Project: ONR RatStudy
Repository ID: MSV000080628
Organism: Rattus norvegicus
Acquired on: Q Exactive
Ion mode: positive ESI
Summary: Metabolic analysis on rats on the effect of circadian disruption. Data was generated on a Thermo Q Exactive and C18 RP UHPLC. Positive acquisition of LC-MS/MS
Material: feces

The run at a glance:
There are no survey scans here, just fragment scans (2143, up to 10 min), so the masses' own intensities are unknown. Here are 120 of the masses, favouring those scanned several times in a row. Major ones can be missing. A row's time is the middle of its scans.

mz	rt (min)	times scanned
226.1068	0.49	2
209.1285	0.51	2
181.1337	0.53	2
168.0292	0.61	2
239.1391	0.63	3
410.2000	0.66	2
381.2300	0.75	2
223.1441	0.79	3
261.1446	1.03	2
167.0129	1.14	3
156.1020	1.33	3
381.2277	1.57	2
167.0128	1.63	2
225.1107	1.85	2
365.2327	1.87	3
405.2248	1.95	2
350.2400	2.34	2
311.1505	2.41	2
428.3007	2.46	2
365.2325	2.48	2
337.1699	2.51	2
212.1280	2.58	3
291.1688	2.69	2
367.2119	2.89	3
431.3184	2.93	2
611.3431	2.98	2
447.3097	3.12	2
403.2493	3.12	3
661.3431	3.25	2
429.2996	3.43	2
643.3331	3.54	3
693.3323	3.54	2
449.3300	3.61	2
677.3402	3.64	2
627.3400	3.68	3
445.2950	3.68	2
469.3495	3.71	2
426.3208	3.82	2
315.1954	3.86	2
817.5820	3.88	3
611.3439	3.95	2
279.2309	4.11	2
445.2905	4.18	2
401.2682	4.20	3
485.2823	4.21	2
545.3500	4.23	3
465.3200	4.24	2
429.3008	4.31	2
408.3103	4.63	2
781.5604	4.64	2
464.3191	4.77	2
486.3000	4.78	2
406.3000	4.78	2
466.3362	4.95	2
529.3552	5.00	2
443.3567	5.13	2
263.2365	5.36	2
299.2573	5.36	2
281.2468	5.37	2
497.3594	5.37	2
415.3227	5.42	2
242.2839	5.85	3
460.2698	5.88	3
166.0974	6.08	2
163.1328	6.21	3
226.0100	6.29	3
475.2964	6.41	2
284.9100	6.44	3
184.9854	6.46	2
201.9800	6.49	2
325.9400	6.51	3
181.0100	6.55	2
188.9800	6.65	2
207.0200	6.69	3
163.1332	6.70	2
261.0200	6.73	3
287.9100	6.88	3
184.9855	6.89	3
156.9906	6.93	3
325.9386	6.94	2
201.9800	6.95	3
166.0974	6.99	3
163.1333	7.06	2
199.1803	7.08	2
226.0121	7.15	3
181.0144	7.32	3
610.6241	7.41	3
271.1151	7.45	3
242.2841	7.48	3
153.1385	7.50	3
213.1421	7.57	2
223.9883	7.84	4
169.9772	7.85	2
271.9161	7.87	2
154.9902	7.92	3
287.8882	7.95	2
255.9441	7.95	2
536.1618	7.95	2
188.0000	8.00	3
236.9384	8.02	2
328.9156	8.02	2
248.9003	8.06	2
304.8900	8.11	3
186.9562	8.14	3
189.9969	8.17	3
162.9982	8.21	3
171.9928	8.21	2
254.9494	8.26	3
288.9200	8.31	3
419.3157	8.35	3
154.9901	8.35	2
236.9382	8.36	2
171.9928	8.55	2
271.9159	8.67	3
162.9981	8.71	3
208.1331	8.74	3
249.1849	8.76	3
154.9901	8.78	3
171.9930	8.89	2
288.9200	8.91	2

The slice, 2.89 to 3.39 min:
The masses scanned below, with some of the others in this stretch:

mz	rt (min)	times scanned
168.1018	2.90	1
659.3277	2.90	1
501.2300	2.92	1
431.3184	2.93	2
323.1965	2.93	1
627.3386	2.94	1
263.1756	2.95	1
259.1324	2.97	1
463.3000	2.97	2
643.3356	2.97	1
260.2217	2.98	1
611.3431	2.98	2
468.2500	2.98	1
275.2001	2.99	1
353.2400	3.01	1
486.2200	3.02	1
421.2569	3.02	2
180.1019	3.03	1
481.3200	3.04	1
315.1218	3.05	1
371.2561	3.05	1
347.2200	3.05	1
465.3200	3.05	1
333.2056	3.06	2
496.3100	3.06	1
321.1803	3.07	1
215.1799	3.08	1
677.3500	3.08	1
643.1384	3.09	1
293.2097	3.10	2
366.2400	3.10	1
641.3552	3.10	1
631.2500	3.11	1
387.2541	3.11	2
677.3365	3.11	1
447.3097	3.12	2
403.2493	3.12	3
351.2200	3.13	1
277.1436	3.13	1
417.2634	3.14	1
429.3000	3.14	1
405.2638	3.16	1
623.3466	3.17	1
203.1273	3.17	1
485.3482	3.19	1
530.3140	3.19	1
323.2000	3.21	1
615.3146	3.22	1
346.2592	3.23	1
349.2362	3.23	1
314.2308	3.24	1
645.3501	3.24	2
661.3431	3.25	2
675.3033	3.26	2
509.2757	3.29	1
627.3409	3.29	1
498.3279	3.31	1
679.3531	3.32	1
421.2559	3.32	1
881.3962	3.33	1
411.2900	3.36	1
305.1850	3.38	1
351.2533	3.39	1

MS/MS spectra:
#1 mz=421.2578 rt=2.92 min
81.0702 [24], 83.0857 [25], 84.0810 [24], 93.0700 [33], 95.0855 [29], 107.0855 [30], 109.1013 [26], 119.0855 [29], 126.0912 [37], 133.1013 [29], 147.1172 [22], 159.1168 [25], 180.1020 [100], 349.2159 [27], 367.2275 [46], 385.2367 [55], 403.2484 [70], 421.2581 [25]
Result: Ranked ion formulas (unconfirmed): C25H33N4O2+ 0.11. Losses from the precursor: H2O to 403.2484, 2 H2O to 385.2367, 3 H2O to 367.2275. Fragments with one fitting formula: 159.1168 C12H15+, 147.1172 C11H15+, 133.1013 C10H13+, 119.0855 C9H11+, 109.1013 C8H13+, 107.0855 C8H11+, 95.0855 C7H11+, 93.0700 C7H9+, 84.0810 C5H10N+, 83.0857 C6H11+, 81.0702 C6H9+.

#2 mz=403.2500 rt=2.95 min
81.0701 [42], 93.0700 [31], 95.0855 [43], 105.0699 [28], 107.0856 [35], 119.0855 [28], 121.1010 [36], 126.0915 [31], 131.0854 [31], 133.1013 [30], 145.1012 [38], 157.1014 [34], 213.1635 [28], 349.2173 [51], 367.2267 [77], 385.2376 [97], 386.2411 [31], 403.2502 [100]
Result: Likely formula C24H34O5 ([M+H]+, ion C24H35O5+). Confidence 0.74. Likely class: Steroids and steroid derivatives.
Peak formulas, by exact mass:
  403.2502: C24H35O5+ precursor
  385.2376: C24H33O4+ (loss of H2O)
  367.2267: C24H31O3+ (loss of 2 H2O)
  349.2173: C24H29O2+ (loss of 3 H2O)
  213.1635: C16H21+
  157.1014: C12H13+
  145.1012: C11H13+
  133.1013: C10H13+
  131.0854: C10H11+
  121.1010: C9H13+
  119.0855: C9H11+
  107.0856: C8H11+
  105.0699: C8H9+
  95.0855: C7H11+
  93.0700: C7H9+
  81.0701: C6H9+

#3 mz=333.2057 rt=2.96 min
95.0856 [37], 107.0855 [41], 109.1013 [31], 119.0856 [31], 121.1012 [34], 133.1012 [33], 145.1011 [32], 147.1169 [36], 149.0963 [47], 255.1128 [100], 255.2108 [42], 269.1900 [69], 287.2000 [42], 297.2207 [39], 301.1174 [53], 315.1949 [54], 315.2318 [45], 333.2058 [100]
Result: The ion is C20H29O4+. Confidence 1.00.
Peak formulas, by exact mass:
  333.2058: C20H29O4+ precursor
  315.1949: C20H27O3+ (loss of H2O)
  287.2000: C19H27O2+ (loss of CH2O2)
  269.1900: C19H25O+ (loss of CH2O2 + H2O)
  255.2108: C19H27+ (loss of CH2O4)
  149.0963: C10H13O+
  147.1169: C11H15+
  145.1011: C11H13+
  133.1012: C10H13+
  121.1012: C9H13+
  119.0856: C9H11+
  109.1013: C8H13+
  107.0855: C8H11+
  95.0856: C7H11+

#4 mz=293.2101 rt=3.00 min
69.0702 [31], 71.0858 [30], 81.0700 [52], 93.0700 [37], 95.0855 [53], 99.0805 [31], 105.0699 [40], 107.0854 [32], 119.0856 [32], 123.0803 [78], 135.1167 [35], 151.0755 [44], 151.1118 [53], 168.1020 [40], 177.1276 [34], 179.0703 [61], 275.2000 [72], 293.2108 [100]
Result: The ion is C18H29O3+. Confidence 1.00. Likely class: Fatty Acyls.
Peak formulas, by exact mass:
  293.2108: C18H29O3+ precursor
  275.2000: C18H27O2+ (loss of H2O)
  179.0703: C10H11O3+
  177.1276: C12H17O+
  151.1118: C10H15O+
  151.0755: C9H11O2+
  135.1167: C10H15+
  123.0803: C8H11O+
  119.0856: C9H11+
  107.0854: C8H11+
  105.0699: C8H9+
  99.0805: C6H11O+
  95.0855: C7H11+
  93.0700: C7H9+
  81.0700: C6H9+
  71.0858: C5H11+
  69.0702: C5H9+

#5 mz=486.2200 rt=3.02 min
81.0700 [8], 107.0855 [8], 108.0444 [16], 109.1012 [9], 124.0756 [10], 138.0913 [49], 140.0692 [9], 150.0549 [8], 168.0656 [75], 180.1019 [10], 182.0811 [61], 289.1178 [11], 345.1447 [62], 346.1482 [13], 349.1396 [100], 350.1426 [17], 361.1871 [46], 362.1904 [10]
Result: Fragments with one fitting formula: 109.1012 C8H13+, 107.0855 C8H11+, 81.0700 C6H9+.

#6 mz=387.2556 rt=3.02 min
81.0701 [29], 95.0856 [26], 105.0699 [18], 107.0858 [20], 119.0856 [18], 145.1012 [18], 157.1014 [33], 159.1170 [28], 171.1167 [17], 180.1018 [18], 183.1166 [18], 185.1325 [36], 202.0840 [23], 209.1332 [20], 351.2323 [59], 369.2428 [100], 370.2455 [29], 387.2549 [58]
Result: The ion is C24H35O4+. Confidence 1.00. Likely class: Steroids and steroid derivatives.
Peak formulas, by exact mass:
  387.2549: C24H35O4+ precursor
  369.2428: C24H33O3+ (loss of H2O)
  351.2323: C24H31O2+ (loss of 2 H2O)
  209.1332: C16H17+
  185.1325: C14H17+
  183.1166: C14H15+
  171.1167: C13H15+
  159.1170: C12H15+
  157.1014: C12H13+
  145.1012: C11H13+
  119.0856: C9H11+
  107.0858: C8H11+
  105.0699: C8H9+
  95.0856: C7H11+
  81.0701: C6H9+

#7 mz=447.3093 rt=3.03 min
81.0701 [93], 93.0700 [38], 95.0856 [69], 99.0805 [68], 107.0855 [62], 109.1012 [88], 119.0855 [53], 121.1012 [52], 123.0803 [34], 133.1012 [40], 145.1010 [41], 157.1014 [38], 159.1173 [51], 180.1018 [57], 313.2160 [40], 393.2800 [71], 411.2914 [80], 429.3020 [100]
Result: Fragments with one fitting formula: 159.1173 C12H15+, 157.1014 C12H13+, 145.1010 C11H13+, 133.1012 C10H13+, 121.1012 C9H13+, 119.0855 C9H11+, 109.1012 C8H13+, 107.0855 C8H11+, 95.0856 C7H11+, 93.0700 C7H9+, 81.0701 C6H9+.

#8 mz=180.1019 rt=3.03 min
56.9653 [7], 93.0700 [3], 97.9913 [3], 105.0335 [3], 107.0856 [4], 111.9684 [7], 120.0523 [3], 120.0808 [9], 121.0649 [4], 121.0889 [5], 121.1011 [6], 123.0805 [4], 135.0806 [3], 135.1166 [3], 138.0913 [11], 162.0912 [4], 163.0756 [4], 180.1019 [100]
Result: The ion is C10H14NO2+. Possibly formed in the source. Confidence 0.99.
Peak formulas, by exact mass:
  180.1019: C10H14NO2+ precursor
  163.0756: C10H11O2+ (loss of NH3)
  162.0912: C10H12NO+ (loss of H2O)
  138.0913: C8H12NO+ (loss of C2H2O)
  135.0806: C9H11O+ (loss of CH3NO)
  123.0805: C8H11O+ (loss of C2H3NO)
  121.1011: C9H13+ (loss of CHNO2)
  121.0889: C8H11N+•
  121.0649: C8H9O+ (loss of C2H5NO)
  120.0808: C8H10N+ (loss of C2H4O2)
  107.0856: C8H11+ (loss of C2H3NO2)
  105.0335: C7H5O+ (loss of C3H9NO)
  93.0700: C7H9+ (loss of C3H5NO2)

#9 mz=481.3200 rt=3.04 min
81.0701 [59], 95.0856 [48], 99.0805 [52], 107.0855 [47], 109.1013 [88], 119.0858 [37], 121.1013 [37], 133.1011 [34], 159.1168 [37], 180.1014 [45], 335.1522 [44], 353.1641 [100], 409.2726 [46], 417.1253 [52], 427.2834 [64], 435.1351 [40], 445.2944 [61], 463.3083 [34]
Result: Losses from the precursor: H2O to 463.3083. Fragments with one fitting formula: 159.1168 C12H15+, 133.1011 C10H13+, 121.1013 C9H13+, 119.0858 C9H11+, 109.1013 C8H13+, 107.0855 C8H11+, 95.0856 C7H11+, 81.0701 C6H9+.

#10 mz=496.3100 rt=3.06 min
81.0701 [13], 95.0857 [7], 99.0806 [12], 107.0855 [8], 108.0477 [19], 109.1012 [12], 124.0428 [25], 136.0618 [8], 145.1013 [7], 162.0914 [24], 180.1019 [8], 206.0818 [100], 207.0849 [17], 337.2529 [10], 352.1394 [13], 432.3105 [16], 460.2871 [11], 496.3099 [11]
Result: Ion formula probably C27H46NO5S+. Confidence 0.69.
Peak formulas, by exact mass:
  496.3099: C27H46NO5S+ precursor
  460.2871: C27H42NO3S+ (loss of 2 H2O)
  432.3105: C26H42NO4+ (loss of CH4OS)
  337.2529: C24H33O+
  206.0818: C11H12NO3+
  180.1019: C10H14NO2+
  162.0914: C10H12NO+
  145.1013: C11H13+
  124.0428: C3H10NO2S+
  109.1012: C8H13+
  108.0477: C3H10NOS+
  107.0855: C8H11+
  99.0806: C6H11O+
  95.0857: C7H11+
  81.0701: C6H9+

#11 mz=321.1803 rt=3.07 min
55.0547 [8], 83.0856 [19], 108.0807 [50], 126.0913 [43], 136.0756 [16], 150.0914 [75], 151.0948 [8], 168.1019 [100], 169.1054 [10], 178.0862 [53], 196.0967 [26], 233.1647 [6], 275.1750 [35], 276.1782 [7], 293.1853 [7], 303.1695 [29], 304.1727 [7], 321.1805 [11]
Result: The ion is C17H25N2O4+. Confidence 1.00.
Peak formulas, by exact mass:
  321.1805: C17H25N2O4+ precursor
  303.1695: C17H23N2O3+ (loss of H2O)
  293.1853: C16H25N2O3+ (loss of CO)
  275.1750: C16H23N2O2+ (loss of CH2O2)
  233.1647: C14H21N2O+ (loss of C3H4O3)
  196.0967: C10H14NO3+
  178.0862: C10H12NO2+
  168.1019: C9H14NO2+
  150.0914: C9H12NO+
  136.0756: C8H10NO+
  126.0913: C7H12NO+
  108.0807: C7H10N+
  83.0856: C6H11+
  55.0547: C4H7+

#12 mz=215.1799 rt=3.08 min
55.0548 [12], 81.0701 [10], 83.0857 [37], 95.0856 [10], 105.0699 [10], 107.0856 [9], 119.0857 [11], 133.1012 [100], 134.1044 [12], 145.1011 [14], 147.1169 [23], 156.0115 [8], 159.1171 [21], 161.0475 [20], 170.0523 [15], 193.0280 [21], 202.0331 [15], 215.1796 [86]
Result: The ion is C16H23+. Confidence 1.00.
Peak formulas, by exact mass:
  215.1796: C16H23+ precursor
  159.1171: C12H15+ (loss of C4H8)
  147.1169: C11H15+ (loss of C5H8)
  145.1011: C11H13+ (loss of C5H10)
  133.1012: C10H13+ (loss of C6H10)
  119.0857: C9H11+ (loss of C7H12)
  107.0856: C8H11+
  105.0699: C8H9+
  95.0856: C7H11+
  83.0857: C6H11+
  81.0701: C6H9+
  55.0548: C4H7+

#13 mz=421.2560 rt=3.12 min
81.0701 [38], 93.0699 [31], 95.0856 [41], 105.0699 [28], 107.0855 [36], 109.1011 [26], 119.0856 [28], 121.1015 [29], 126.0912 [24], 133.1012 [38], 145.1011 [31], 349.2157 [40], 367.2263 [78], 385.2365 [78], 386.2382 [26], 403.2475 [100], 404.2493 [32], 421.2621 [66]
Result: Losses from the precursor: H2O to 403.2475, 2 H2O to 385.2365, 3 H2O to 367.2263. Fragments with one fitting formula: 145.1011 C11H13+, 133.1012 C10H13+, 121.1015 C9H13+, 119.0856 C9H11+, 109.1011 C8H13+, 107.0855 C8H11+, 105.0699 C8H9+, 95.0856 C7H11+, 93.0699 C7H9+, 81.0701 C6H9+.

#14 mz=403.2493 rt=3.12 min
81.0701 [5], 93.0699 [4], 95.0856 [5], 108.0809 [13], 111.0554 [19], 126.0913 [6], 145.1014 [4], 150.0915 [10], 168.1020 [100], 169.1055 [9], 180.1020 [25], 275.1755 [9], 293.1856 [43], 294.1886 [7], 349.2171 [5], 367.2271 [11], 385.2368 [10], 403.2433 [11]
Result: The ion is C24H35O5+. This scan alone may not settle the call. Much of the strong signal is not assigned to this ion.

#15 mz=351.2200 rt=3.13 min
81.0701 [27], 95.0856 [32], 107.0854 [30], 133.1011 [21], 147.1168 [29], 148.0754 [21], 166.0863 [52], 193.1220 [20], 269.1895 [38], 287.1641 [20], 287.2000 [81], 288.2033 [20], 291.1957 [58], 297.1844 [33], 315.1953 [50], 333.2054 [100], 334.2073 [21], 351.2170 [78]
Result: Fragments with one fitting formula: 147.1168 C11H15+, 133.1011 C10H13+, 107.0854 C8H11+, 95.0856 C7H11+, 81.0701 C6H9+.

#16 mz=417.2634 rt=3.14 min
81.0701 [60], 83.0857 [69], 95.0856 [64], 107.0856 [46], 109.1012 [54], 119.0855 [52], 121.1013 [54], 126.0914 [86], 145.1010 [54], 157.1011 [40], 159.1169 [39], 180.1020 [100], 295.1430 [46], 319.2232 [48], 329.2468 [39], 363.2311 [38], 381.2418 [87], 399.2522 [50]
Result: The ion is C25H37O5+. Confidence 0.99.
Peak formulas, by exact mass:
  399.2522: C25H35O4+ (loss of H2O)
  381.2418: C25H33O3+ (loss of 2 H2O)
  363.2311: C25H31O2+ (loss of 3 H2O)
  329.2468: C22H33O2+ (loss of C3H4O3)
  159.1169: C12H15+
  157.1011: C12H13+
  145.1010: C11H13+
  121.1013: C9H13+
  119.0855: C9H11+
  109.1012: C8H13+
  107.0856: C8H11+
  95.0856: C7H11+
  83.0857: C6H11+
  81.0701: C6H9+

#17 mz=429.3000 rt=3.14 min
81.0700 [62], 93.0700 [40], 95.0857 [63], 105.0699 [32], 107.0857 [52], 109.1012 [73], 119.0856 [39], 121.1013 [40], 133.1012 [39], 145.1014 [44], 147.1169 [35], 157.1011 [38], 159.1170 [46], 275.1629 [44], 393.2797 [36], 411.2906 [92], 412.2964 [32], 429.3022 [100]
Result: The ion is C27H41O4+. Confidence 1.00.
Peak formulas, by exact mass:
  429.3022: C27H41O4+ precursor
  411.2906: C27H39O3+ (loss of H2O)
  393.2797: C27H37O2+ (loss of 2 H2O)
  275.1629: C17H23O3+
  159.1170: C12H15+
  157.1011: C12H13+
  147.1169: C11H15+
  145.1014: C11H13+
  133.1012: C10H13+
  121.1013: C9H13+
  119.0856: C9H11+
  109.1012: C8H13+
  107.0857: C8H11+
  105.0699: C8H9+
  95.0857: C7H11+
  93.0700: C7H9+
  81.0700: C6H9+

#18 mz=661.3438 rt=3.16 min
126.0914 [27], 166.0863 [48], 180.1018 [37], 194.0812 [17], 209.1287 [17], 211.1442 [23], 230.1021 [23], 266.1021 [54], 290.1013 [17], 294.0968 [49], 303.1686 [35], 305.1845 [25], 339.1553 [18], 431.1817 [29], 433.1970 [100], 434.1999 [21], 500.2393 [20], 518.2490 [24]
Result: Ion formula probably C33H49N4O10+. Confidence 0.52.
Peak formulas, by exact mass:
  518.2490: C26H36N3O8+
  500.2393: C26H34N3O7+
  433.1970: C22H29N2O7+
  431.1817: C22H27N2O7+
  339.1553: C16H23N2O6+
  305.1845: C17H25N2O3+
  303.1686: C17H23N2O3+
  294.0968: C14H16NO6+
  290.1013: C15H16NO5+
  266.1021: C13H16NO5+
  230.1021: C10H16NO5+
  211.1442: C11H19N2O2+
  209.1287: C11H17N2O2+
  194.0812: C10H12NO3+
  180.1018: C10H14NO2+
  166.0863: C9H12NO2+
  126.0914: C7H12NO+

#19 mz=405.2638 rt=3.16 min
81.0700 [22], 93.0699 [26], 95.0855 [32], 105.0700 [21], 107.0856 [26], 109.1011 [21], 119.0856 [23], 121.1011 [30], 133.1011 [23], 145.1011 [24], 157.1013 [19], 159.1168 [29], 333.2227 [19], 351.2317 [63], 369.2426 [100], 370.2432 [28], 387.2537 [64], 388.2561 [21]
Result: Likely formula C24H36O5 ([M+H]+, ion C24H37O5+). Confidence 0.82. Likely class: Steroids and steroid derivatives.
Peak formulas, by exact mass:
  387.2537: C24H35O4+ (loss of H2O)
  369.2426: C24H33O3+ (loss of 2 H2O)
  351.2317: C24H31O2+ (loss of 3 H2O)
  333.2227: C24H29O+
  159.1168: C12H15+
  157.1013: C12H13+
  145.1011: C11H13+
  133.1011: C10H13+
  121.1011: C9H13+
  119.0856: C9H11+
  109.1011: C8H13+
  107.0856: C8H11+
  105.0700: C8H9+
  95.0855: C7H11+
  93.0699: C7H9+
  81.0700: C6H9+
Candidates for C24H36O5 [M+H]+, with the chance of each:
  0.05 6,7-diketolithocholic acid, CC(CCC(=O)O)C1CCC2C3C(=O)C(=O)C4CC(O)CCC4(C)C3CCC12C
  0.04 3alpha,12alpha-Dihydroxy-6-oxo-5beta-chol-7-en-24-oic Acid, CC(CCC(=O)O)C1CCC2C3=CC(=O)C4CC(O)CCC4(C)C3CC(O)C21C
  0.03 2beta,3beta-Dihydroxy-6-oxo-5alpha-chol-7-en-24-oic acid, CC(CCC(=O)O)C1CCC2C3=CC(=O)C4CC(O)C(O)CC4(C)C3CCC21C
  0.88 other

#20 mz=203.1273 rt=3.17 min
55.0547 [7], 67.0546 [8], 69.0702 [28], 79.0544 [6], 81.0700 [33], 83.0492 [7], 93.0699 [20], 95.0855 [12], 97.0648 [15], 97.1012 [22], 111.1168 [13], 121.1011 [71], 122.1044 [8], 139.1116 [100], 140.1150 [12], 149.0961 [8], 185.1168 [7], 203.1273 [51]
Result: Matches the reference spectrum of Sebacic acid. Formula C10H18O4, ion [M+H]+, structure O=C(O)CCCCCCCCC(=O)O. Stereochemistry is not determined. Belongs to Fatty Acyls.
Peak formulas, by exact mass:
  203.1273: C10H19O4+ precursor
  149.0961: C10H13O+ (loss of 3 H2O)
  139.1116: C9H15O+ (loss of CH2O2 + H2O)
  121.1011: C9H13+
  111.1168: C8H15+ (loss of C2H4O4)
  97.1012: C7H13+
  97.0648: C6H9O+
  95.0855: C7H11+
  93.0699: C7H9+
  83.0492: C5H7O+
  81.0700: C6H9+
  79.0544: C6H7+
  69.0702: C5H9+
  67.0546: C5H7+
  55.0547: C4H7+

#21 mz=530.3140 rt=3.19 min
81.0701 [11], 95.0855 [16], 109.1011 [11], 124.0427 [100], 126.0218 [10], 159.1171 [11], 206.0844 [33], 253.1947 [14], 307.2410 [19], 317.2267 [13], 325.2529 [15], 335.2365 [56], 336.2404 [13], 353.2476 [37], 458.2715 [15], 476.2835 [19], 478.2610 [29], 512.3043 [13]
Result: Formula C27H49NO5P2 ([M+H]+), rings plus double bonds: 5. No structure assigned.
Peak formulas, by exact mass:
  512.3043: C27H48NO4P2+ (loss of H2O)
  478.2610: C26H42NO3P2+
  353.2476: C24H33O2+
  325.2529: C23H33O+
  317.2267: C24H29+
  253.1947: C19H25+
  159.1171: C12H15+
  109.1011: C8H13+
  95.0855: C7H11+
  81.0701: C6H9+

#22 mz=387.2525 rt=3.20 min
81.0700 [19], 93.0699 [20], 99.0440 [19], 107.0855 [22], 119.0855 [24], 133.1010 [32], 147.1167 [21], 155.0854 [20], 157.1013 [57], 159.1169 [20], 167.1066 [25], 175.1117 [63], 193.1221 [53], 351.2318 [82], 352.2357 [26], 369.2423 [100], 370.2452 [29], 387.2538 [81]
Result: Elutes with scan 19, and the two masses fit one molecule, C24H36O5, as [M+H]+ there and [M+H-H2O]+ here. So this ion is probably C24H35O4+.
Peak formulas, by exact mass:
  387.2538: C24H35O4+ precursor
  369.2423: C24H33O3+ (loss of H2O)
  351.2318: C24H31O2+ (loss of 2 H2O)
  193.1221: C12H17O2+
  175.1117: C12H15O+
  167.1066: C10H15O2+
  159.1169: C12H15+
  157.1013: C12H13+
  155.0854: C12H11+
  147.1167: C11H15+
  133.1010: C10H13+
  119.0855: C9H11+
  107.0855: C8H11+
  99.0440: C5H7O2+
  93.0699: C7H9+
  81.0700: C6H9+
Candidates, with the chance of each:
  0.07 2beta,3beta-Dihydroxy-6-oxo-5alpha-chol-7-en-24-oic acid, CC(CCC(=O)O)C1CCC2C3=CC(=O)C4CC(O)C(O)CC4(C)C3CCC21C as [M+H-H2O]+
  0.06 CC(C=CC(=O)O)C1CCC2C3C(=O)C=C4CC(O)CCC4(C)C3CCC12C as [M+H]+ (in silico)
  0.87 other

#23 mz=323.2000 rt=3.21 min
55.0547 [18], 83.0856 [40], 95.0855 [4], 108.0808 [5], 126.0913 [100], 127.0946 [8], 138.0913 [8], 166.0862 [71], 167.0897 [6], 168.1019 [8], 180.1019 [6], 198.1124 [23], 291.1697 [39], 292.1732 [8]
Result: Fragments with one fitting formula: 83.0856 C6H11+, 55.0547 C4H7+.

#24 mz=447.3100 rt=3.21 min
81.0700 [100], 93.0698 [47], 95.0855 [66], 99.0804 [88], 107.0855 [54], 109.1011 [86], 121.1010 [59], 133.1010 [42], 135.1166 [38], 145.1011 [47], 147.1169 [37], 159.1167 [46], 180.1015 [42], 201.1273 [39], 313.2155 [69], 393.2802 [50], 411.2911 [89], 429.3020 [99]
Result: The ion is C27H43O5+. Confidence 1.00. Likely class: Steroids and steroid derivatives.
Peak formulas, by exact mass:
  429.3020: C27H41O4+ (loss of H2O)
  411.2911: C27H39O3+ (loss of 2 H2O)
  393.2802: C27H37O2+ (loss of 3 H2O)
  313.2155: C21H29O2+
  201.1273: C14H17O+
  159.1167: C12H15+
  147.1169: C11H15+
  145.1011: C11H13+
  135.1166: C10H15+
  133.1010: C10H13+
  121.1010: C9H13+
  109.1011: C8H13+
  107.0855: C8H11+
  99.0804: C6H11O+
  95.0855: C7H11+
  93.0698: C7H9+
  81.0700: C6H9+

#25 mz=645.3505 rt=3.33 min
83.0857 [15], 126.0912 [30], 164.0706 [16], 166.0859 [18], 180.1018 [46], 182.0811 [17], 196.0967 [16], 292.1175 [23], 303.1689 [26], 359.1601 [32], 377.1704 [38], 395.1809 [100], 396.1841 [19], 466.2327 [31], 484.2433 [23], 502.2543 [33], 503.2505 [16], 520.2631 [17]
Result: The ion is C33H49N4O9+. This ion alone may not settle the call. Confidence 0.96.
Peak formulas, by exact mass:
  520.2631: C26H38N3O8+
  502.2543: C26H36N3O7+
  484.2433: C26H34N3O6+
  466.2327: C26H32N3O5+
  395.1809: C19H27N2O7+
  377.1704: C19H25N2O6+
  359.1601: C19H23N2O5+
  303.1689: C17H23N2O3+
  292.1175: C15H18NO5+
  196.0967: C10H14NO3+
  182.0811: C9H12NO3+
  180.1018: C10H14NO2+
  166.0859: C9H12NO2+
  164.0706: C9H10NO2+
  126.0912: C7H12NO+
  83.0857: C6H11+

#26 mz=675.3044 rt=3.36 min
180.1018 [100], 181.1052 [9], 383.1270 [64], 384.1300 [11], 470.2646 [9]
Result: Ion formula probably C34H44N4NaO9+. This ion alone may not settle the call. Confidence 0.63.
Peak formulas, by exact mass:
  180.1018: C10H14NO2+

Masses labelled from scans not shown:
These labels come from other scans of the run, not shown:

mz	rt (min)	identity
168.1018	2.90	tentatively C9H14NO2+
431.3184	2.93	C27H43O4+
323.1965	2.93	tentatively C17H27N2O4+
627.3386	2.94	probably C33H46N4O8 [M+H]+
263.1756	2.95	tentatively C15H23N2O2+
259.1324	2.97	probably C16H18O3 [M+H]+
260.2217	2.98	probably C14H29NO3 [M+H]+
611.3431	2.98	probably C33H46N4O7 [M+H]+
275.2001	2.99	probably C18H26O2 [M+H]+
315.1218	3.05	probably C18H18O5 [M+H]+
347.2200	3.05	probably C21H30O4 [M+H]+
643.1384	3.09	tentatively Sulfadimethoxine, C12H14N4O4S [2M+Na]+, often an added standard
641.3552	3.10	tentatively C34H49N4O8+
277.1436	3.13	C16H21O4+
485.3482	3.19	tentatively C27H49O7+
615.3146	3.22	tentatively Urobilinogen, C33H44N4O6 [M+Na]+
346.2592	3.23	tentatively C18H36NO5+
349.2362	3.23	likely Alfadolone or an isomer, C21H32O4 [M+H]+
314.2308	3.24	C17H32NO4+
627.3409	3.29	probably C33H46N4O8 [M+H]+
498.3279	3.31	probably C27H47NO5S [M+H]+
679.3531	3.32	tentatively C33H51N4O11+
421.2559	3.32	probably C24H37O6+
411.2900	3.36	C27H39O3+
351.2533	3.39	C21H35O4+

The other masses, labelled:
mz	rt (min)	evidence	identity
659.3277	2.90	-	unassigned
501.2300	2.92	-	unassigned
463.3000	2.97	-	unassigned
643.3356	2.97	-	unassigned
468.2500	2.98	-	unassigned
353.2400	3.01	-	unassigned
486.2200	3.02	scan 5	unassigned
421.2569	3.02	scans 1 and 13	unassigned
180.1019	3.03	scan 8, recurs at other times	C10H14NO2+ (perhaps background, or a peak's tail)
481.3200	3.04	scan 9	unassigned
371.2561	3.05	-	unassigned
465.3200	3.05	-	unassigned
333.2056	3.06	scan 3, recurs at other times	C20H29O4+ (perhaps background, or a peak's tail)
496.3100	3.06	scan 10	tentatively C27H46NO5S+
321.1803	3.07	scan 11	C17H25N2O4+
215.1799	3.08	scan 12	C16H23+
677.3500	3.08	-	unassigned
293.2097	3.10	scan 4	C18H29O3+
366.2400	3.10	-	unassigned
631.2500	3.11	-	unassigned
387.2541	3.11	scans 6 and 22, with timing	probably [M+H-H2O]+ of the molecule that gives 405.2638 (C24H36O5)
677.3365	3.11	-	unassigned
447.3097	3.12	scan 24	C27H43O5+
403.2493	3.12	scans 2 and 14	probably C24H34O5 [M+H]+
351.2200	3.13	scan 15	unassigned
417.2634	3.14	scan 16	C25H37O5+
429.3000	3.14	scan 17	C27H41O4+
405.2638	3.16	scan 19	probably C24H36O5 [M+H]+
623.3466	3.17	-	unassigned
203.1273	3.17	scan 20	putatively Sebacic acid, C10H18O4 [M+H]+
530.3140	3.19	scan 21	probably C27H49NO5P2 [M+H]+
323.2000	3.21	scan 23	unassigned
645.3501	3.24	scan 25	probably C33H49N4O9+
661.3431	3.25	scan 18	tentatively C33H49N4O10+
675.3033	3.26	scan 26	tentatively C34H44N4NaO9+
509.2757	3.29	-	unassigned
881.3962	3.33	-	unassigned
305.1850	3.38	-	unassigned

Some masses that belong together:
- At 3.16 min, 2 masses probably come from one molecule, C24H36O5: 405.2638 [M+H]+ and 387.2541 [M+H-H2O]+.